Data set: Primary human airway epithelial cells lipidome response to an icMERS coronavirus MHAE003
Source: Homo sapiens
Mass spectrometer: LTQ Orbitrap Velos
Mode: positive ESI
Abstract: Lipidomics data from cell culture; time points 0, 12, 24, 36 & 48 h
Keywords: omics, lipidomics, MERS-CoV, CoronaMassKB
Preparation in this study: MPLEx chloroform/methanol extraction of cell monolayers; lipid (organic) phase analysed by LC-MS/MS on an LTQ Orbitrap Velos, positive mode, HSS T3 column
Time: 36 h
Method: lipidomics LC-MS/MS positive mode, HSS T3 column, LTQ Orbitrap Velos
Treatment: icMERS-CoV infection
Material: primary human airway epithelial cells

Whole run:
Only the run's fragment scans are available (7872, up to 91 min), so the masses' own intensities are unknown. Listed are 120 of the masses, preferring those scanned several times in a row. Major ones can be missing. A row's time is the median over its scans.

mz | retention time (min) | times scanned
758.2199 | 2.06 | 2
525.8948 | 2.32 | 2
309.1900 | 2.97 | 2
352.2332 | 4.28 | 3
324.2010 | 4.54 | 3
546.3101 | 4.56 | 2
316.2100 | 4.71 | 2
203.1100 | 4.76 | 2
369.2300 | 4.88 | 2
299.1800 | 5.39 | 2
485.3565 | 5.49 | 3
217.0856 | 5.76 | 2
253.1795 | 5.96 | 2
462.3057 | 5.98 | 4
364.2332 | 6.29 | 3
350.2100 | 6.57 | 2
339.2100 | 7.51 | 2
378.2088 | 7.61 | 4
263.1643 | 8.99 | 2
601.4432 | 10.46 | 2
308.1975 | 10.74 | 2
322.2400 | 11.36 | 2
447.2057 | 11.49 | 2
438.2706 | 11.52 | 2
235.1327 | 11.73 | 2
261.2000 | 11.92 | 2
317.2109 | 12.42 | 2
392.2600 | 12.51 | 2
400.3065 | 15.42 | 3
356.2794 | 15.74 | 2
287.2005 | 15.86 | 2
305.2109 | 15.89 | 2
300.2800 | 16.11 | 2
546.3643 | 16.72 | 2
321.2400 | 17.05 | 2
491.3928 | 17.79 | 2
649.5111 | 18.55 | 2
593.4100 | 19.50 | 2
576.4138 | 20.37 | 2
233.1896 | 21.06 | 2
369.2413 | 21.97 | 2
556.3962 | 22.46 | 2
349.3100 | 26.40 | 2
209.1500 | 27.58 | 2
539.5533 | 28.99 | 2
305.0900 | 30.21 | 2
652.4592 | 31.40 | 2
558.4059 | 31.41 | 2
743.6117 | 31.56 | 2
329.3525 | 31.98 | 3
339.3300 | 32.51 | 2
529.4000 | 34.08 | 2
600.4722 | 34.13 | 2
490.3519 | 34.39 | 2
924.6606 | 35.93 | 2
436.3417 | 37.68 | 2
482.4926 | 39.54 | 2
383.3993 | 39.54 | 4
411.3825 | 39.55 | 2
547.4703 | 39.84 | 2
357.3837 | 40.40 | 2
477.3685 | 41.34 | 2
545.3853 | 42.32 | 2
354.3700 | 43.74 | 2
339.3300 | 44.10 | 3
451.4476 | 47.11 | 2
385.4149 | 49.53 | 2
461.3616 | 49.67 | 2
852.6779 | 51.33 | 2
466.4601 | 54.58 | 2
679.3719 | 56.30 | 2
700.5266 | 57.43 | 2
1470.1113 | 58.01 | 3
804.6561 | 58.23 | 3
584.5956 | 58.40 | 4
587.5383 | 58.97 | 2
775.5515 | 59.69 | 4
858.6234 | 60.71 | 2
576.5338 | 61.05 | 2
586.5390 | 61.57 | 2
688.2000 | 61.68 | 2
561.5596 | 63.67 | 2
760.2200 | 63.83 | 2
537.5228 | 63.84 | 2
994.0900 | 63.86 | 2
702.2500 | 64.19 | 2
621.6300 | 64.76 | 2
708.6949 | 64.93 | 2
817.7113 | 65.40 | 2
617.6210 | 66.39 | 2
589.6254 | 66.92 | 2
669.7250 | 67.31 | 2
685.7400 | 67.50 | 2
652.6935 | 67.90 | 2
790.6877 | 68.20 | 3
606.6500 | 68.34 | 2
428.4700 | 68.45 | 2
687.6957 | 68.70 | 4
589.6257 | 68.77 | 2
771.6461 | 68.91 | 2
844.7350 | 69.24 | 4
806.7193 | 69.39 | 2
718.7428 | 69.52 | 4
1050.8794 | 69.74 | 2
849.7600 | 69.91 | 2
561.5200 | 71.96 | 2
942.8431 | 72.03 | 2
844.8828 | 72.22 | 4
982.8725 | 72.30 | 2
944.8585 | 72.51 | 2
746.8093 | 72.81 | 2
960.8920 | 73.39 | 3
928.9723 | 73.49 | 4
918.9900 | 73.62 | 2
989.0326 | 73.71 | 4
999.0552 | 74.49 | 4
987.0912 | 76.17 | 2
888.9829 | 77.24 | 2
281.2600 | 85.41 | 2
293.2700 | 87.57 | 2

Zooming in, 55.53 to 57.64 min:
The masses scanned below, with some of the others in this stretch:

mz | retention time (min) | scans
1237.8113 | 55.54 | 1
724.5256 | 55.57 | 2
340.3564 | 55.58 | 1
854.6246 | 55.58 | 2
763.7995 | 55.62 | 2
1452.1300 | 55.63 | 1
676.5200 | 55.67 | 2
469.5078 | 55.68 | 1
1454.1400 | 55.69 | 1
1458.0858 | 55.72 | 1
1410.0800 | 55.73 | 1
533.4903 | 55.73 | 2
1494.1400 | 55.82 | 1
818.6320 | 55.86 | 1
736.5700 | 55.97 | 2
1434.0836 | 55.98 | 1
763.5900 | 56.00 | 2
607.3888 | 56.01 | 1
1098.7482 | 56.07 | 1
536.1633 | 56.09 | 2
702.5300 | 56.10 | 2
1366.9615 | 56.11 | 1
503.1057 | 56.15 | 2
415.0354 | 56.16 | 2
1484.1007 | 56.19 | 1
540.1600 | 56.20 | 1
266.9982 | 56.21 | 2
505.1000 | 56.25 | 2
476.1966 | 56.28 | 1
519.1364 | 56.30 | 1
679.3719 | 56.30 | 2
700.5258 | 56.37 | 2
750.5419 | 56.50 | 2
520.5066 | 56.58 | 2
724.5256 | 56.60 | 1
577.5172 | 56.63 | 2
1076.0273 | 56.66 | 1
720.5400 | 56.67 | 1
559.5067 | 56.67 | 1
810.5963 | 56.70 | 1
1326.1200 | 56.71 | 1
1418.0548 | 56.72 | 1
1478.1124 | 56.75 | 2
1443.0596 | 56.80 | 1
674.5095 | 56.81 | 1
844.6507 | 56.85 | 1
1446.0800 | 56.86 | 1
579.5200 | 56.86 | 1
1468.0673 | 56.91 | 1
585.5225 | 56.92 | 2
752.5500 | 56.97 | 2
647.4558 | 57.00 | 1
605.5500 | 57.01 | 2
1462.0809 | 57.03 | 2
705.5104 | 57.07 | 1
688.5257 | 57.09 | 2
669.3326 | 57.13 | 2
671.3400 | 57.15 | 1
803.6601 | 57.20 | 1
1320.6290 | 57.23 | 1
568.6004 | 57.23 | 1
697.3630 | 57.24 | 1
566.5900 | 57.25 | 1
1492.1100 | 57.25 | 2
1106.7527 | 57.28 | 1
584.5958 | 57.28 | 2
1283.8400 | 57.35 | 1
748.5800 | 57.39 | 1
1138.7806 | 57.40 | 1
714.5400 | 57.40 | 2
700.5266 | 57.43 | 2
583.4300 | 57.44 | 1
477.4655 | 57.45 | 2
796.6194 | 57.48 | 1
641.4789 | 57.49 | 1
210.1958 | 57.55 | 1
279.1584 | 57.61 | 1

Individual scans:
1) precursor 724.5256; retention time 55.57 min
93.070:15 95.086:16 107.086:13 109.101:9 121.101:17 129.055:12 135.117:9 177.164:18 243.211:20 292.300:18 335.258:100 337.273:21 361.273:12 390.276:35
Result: The ion is C41H75NO7P+. Estimated probability 0.99.
Annotated peaks: 93.070: C7H9+ | 95.086: C7H11+ | 107.086: C8H11+ | 109.101: C8H13+ | 121.101: C9H13+ | 129.055: C6H9O3+ | 135.117: C10H15+ | 177.164: C13H21+ | 243.211: C18H27+ | 292.300: C20H38N+ | 335.258: C21H35O3+ | 337.273: C21H37O3+ | 361.273: C23H37O3+

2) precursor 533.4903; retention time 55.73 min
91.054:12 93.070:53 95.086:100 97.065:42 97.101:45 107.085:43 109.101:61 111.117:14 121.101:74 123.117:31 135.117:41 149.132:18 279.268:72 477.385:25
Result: The ion is C35H65O3+. Estimated probability 0.94.
Annotated peaks: 91.054: C7H7+ | 93.070: C7H9+ | 95.086: C7H11+ | 97.065: C6H9O+ | 97.101: C7H13+ | 107.085: C8H11+ | 109.101: C8H13+ | 111.117: C8H15+ | 121.101: C9H13+ | 123.117: C9H15+ | 135.117: C10H15+ | 149.132: C11H17+ | 279.268: C19H35O+

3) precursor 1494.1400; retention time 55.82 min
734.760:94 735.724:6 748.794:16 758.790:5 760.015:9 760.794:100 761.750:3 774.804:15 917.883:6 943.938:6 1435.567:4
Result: Tentative composition C80H164N2NaO16P2+. This ion alone may not settle the call. Some main peaks are unassigned, so the spectrum may be mixed.

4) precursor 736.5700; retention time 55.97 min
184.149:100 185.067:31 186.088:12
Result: Tentative composition C43H78NO8+. Some main peaks are unassigned, so the spectrum may be mixed.

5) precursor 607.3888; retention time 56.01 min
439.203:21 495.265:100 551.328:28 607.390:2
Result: Likely formula C38H55O4P ([M+H]+, ion C38H56O4P+). Estimated probability 0.88.
Structure candidates for C38H55O4P [M+H]+, most likely first: CC(C)(C)c1ccc(OP(=O)(Oc2ccc(C(C)(C)C)cc2C(C)(C)C)Oc2ccc(C(C)(C)C)cc2C(C)(C)C)cc1 (in silico) 0.16 | (2-tert-butylphenyl) bis(2,4-ditert-butylphenyl) phosphate, CC(C)(C)c1ccc(OP(=O)(Oc2ccccc2C(C)(C)C)Oc2ccc(C(C)(C)C)cc2C(C)(C)C)c(C(C)(C)C)c1 0.04 | none of these 0.80
Annotated peaks: 439.203: C26H32O4P+ | 495.265: C30H40O4P+ | 551.328: C34H48O4P+ loss of C4H8 | 607.390: C38H56O4P+ (precursor)

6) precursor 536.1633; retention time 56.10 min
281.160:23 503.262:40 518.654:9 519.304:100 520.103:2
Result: Likely siloxane background ion. A better scan would help confirm this. Estimated probability 0.93.

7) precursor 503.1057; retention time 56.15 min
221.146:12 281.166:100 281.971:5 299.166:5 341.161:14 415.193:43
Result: Likely siloxane background ion. A better scan would help confirm this. Estimated probability 0.93.

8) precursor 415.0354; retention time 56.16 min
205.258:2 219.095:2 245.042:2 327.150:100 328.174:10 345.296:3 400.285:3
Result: Likely inorganic or metal-containing ion. A better scan would help confirm this. Estimated probability 0.78.

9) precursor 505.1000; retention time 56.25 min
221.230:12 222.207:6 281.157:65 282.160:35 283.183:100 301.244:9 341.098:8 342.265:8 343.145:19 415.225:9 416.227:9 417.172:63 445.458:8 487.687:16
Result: Likely siloxane background ion. A better scan would help confirm this. Estimated probability 0.93.

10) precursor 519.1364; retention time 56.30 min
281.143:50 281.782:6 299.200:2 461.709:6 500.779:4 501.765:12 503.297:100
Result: Likely siloxane background ion. A better scan would help confirm this. Estimated probability 0.93.

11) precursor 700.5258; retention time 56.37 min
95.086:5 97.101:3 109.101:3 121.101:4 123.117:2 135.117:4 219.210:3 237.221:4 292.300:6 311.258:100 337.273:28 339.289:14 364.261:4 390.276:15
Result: Likely formula C39H74NO7P ([M+H]+, ion C39H75NO7P+). Estimated probability 0.99.
Annotated peaks: 95.086: C7H11+ | 121.101: C9H13+ | 135.117: C10H15+ | 292.300: C20H38N+ | 311.258: C19H35O3+ | 337.273: C21H37O3+ | 339.289: C21H39O3+ | 390.276: C20H41NO4P+

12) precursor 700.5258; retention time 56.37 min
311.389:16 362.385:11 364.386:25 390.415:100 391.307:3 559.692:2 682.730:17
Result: Tentative composition C39H75NO7P+.

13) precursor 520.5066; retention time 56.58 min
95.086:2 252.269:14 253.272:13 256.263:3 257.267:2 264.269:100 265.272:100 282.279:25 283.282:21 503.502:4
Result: The fragments point to ceramide: Cer 18:1;O2/16:0, C34H67NO3, [M+H-H2O]+.
Annotated peaks: 252.269: C17H34N+ | 264.269: C18H34N+ | 282.279: C18H36NO+

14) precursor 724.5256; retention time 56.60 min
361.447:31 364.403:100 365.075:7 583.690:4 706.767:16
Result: Tentative composition C41H75NO7P+. A better scan would help confirm this. Some main peaks are unassigned, so the spectrum may be mixed.

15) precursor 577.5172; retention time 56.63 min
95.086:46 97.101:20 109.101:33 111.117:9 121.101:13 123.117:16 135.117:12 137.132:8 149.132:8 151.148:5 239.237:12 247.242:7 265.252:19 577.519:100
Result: The ion is C37H69O4+. Estimated probability 1.00. Class: Glycerolipids.
Annotated peaks: 95.086: C7H11+ | 97.101: C7H13+ | 109.101: C8H13+ | 111.117: C8H15+ | 121.101: C9H13+ | 123.117: C9H15+ | 135.117: C10H15+ | 137.132: C10H17+ | 149.132: C11H17+ | 151.148: C11H19+ | 239.237: C16H31O+ | 247.242: C18H31+ | 265.252: C18H33O+ | 577.519: C37H69O4+ (precursor)

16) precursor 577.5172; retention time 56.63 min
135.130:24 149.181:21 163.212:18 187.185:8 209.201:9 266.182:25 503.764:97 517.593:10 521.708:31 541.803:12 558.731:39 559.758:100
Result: The ion is C37H69O4+. A better scan would help confirm this.

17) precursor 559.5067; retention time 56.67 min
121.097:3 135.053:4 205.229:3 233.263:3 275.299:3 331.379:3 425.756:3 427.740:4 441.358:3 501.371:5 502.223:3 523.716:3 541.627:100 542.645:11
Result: The ion is C37H67O3+. This ion alone may not settle the call. Some main peaks are unassigned, so the spectrum may be mixed.

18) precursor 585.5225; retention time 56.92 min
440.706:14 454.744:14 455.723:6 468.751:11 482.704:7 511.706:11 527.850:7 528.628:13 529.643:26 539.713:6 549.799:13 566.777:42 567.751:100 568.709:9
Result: The ion is C39H69O3+. This ion alone may not settle the call. Some main peaks are unassigned, so the spectrum may be mixed.

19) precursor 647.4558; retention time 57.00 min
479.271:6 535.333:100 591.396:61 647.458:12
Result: Likely Irgafos 168, CC(C)(C)c1ccc(OP(Oc2ccc(C(C)(C)C)cc2C(C)(C)C)Oc2ccc(C(C)(C)C)cc2C(C)(C)C)c(C(C)(C)C)c1 (C42H63O3P, [M+H]+). Estimated probability 0.83.
Structure candidates for C42H63O3P [M+H]+, most likely first: Irgafos 168, CC(C)(C)c1ccc(OP(Oc2ccc(C(C)(C)C)cc2C(C)(C)C)Oc2ccc(C(C)(C)C)cc2C(C)(C)C)c(C(C)(C)C)c1 0.83 | none of these 0.17
Annotated peaks: 479.271: C30H40O3P+ | 535.333: C34H48O3P+ | 591.396: C38H56O3P+ loss of C4H8 | 647.458: C42H64O3P+ (precursor)

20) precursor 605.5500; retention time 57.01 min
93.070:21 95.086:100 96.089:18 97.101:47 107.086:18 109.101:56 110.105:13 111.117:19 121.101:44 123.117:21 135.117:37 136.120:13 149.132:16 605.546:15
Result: The ion is C39H73O4+. Estimated probability 1.00.
Annotated peaks: 93.070: C7H9+ | 95.086: C7H11+ | 97.101: C7H13+ | 107.086: C8H11+ | 109.101: C8H13+ | 111.117: C8H15+ | 121.101: C9H13+ | 123.117: C9H15+ | 135.117: C10H15+ | 149.132: C11H17+ | 605.546: C39H73O4+ (precursor)

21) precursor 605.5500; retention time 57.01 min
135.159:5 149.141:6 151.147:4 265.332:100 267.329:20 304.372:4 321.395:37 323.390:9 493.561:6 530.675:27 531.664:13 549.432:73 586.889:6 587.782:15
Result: The ion is C39H73O4+. A better scan would help confirm this.

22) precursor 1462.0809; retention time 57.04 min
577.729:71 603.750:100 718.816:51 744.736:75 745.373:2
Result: Tentative composition C78H156N2NaO16P2+. This ion alone may not settle the call. Some main peaks are unassigned, so the spectrum may be mixed.

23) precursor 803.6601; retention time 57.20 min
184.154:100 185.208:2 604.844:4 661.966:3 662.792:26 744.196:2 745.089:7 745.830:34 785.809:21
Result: Tentative composition C45H92N2O7P+. A better scan would help confirm this. Some main peaks are unassigned, so the spectrum may be mixed.

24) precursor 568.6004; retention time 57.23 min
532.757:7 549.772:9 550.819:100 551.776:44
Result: The ion is C37H78NO2+. A better scan would help confirm this.

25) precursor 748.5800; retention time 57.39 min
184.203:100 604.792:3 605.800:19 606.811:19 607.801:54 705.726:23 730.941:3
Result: Tentative composition C41H83NO8P+. A better scan would help confirm this. Some main peaks are unassigned, so the spectrum may be mixed.

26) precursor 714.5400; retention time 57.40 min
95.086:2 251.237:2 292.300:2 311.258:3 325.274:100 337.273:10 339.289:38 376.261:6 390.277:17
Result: The ion is C40H77NO7P+. Estimated probability 1.00.
Annotated peaks: 325.274: C20H37O3+ | 337.273: C21H37O3+ | 339.289: C21H39O3+

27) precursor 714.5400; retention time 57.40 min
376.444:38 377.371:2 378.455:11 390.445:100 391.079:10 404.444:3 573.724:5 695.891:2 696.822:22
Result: The ion is C40H77NO7P+. A better scan would help confirm this. Some main peaks are unassigned, so the spectrum may be mixed.

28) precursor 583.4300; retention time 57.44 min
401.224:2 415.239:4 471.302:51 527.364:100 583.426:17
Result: Tentative composition C37H60O3P+. A better scan would help confirm this. Estimated probability 0.74.
Structure candidates for C37H59O3P [M+H]+, most likely first: CCCCC(CC)COP1Oc2c(cc(C(C)(C)C)cc2C(C)(C)C)Cc2cc(C(C)(C)C)cc(C(C)(C)C)c2O1 0.12 | CCCCCCCCOP1Oc2c(cc(C(C)(C)C)cc2C(C)(C)C)Cc2cc(C(C)(C)C)cc(C(C)(C)C)c2O1 0.07 | none of these 0.81
Annotated peaks: 415.239: C25H36O3P+ | 471.302: C29H44O3P+ | 527.364: C33H52O3P+ loss of C4H8 | 583.426: C37H60O3P+ (precursor)

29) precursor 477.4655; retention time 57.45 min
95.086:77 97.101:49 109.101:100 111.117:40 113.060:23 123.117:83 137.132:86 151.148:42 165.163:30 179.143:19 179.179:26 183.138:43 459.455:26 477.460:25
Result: The ion is C32H61O2+. Estimated probability 0.95.
Annotated peaks: 95.086: C7H11+ | 97.101: C7H13+ | 109.101: C8H13+ | 111.117: C8H15+ | 113.060: C6H9O2+ | 123.117: C9H15+ | 137.132: C10H17+ | 151.148: C11H19+ | 165.163: C12H21+ | 179.143: C12H19O+ | 179.179: C13H23+ | 183.138: C11H19O2+ | 459.455: C32H59O+ loss of H2O

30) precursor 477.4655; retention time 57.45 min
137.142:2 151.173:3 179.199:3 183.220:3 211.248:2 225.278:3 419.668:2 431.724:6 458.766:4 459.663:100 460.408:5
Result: The ion is C32H61O2+. A better scan would help confirm this. Some main peaks are unassigned, so the spectrum may be mixed.

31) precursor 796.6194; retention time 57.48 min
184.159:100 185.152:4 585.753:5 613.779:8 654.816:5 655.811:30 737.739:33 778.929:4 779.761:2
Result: Tentative composition C46H87NO7P+. Some main peaks are unassigned, so the spectrum may be mixed.

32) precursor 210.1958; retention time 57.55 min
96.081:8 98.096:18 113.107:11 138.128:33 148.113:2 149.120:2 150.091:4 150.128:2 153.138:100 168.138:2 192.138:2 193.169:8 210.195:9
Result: Likely formula C12H23N3 ([M+H]+, ion C12H24N3+). Estimated probability 0.85.
Annotated peaks: 96.081: C6H10N+ | 98.096: C6H12N+ | 113.107: C6H13N2+ loss of C6H11N | 138.128: C9H16N+ loss of C3H8N2 | 153.138: C9H17N2+ loss of C3H7N | 193.169: C12H21N2+ loss of NH3 | 210.195: C12H24N3+ (precursor)

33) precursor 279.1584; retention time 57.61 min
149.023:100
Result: [M+H]+ of C16H22O4; a weak lead is Dibutyl phthalate, CCCCOC(=O)c1ccccc1C(=O)OCCCC or something close to it. Estimated probability 0.52.
Annotated peaks: 149.023: C8H5O3+

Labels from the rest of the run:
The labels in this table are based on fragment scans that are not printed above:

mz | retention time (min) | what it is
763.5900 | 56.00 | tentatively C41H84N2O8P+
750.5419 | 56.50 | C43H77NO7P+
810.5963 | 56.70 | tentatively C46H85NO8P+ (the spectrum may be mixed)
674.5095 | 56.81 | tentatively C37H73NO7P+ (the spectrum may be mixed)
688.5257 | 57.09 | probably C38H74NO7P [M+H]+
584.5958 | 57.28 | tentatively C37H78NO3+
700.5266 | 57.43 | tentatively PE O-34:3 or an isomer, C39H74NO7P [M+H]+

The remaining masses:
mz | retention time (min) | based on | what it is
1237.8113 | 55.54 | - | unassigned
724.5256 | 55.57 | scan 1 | C41H75NO7P+
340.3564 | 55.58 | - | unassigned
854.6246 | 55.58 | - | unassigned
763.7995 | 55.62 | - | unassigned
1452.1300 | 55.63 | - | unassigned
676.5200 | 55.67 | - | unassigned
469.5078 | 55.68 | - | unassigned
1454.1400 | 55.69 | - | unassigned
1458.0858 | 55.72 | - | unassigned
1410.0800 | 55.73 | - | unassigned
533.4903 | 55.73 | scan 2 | C35H65O3+
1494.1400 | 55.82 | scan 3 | tentatively C80H164N2NaO16P2+ (the spectrum may be mixed)
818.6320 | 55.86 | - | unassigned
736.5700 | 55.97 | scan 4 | tentatively C43H78NO8+ (the spectrum may be mixed)
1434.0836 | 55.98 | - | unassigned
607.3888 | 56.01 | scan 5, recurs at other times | probably C38H55O4P [M+H]+ (perhaps background, or a peak's tail)
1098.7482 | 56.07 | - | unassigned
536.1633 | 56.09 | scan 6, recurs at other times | probably a siloxane background ion (perhaps background, or a peak's tail)
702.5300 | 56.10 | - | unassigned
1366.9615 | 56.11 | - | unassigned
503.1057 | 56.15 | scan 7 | probably a siloxane background ion
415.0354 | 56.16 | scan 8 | probably an inorganic or metal-containing ion
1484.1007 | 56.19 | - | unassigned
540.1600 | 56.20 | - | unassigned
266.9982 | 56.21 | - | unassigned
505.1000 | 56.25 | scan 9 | probably a siloxane background ion
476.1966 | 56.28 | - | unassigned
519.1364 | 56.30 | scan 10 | probably a siloxane background ion
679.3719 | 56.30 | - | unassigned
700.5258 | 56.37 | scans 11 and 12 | probably C39H74NO7P [M+H]+
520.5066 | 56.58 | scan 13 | Cer 18:1;O2/16:0, C34H67NO3 [M+H-H2O]+
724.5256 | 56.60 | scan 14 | tentatively C41H75NO7P+ (the spectrum may be mixed)
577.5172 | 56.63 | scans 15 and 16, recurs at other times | C37H69O4+ (perhaps background, or a peak's tail)
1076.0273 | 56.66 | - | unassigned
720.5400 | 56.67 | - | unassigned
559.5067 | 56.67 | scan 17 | probably C37H67O3+ (the spectrum may be mixed)
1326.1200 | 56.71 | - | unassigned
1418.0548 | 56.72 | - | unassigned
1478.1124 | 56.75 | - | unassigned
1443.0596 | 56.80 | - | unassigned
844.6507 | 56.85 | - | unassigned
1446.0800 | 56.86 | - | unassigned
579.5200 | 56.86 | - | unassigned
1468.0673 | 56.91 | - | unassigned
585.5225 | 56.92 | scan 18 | probably C39H69O3+ (the spectrum may be mixed)
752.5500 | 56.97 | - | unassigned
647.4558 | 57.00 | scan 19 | likely Irgafos 168, C42H63O3P [M+H]+, usually a lab contaminant
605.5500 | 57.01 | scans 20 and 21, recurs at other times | C39H73O4+ (perhaps background, or a peak's tail)
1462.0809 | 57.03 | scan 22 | tentatively C78H156N2NaO16P2+ (the spectrum may be mixed)
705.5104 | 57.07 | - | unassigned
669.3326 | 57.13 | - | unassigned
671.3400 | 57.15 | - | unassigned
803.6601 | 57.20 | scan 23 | tentatively C45H92N2O7P+ (the spectrum may be mixed)
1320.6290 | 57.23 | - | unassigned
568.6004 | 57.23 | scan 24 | probably C37H78NO2+
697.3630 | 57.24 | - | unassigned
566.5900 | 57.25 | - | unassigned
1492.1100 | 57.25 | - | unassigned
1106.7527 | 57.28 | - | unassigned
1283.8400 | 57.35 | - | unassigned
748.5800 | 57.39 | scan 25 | tentatively C41H83NO8P+ (the spectrum may be mixed)
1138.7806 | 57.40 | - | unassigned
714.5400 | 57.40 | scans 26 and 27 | C40H77NO7P+
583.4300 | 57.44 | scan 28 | tentatively C37H60O3P+
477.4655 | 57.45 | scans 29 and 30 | C32H61O2+
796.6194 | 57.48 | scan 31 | tentatively C46H87NO7P+ (the spectrum may be mixed)
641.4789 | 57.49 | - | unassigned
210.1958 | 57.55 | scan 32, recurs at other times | probably C12H23N3 [M+H]+ (perhaps background, or a peak's tail)
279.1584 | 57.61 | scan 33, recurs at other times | tentatively Dibutyl phthalate or an isomer, C16H22O4 [M+H]+, usually a lab contaminant (perhaps background, or a peak's tail)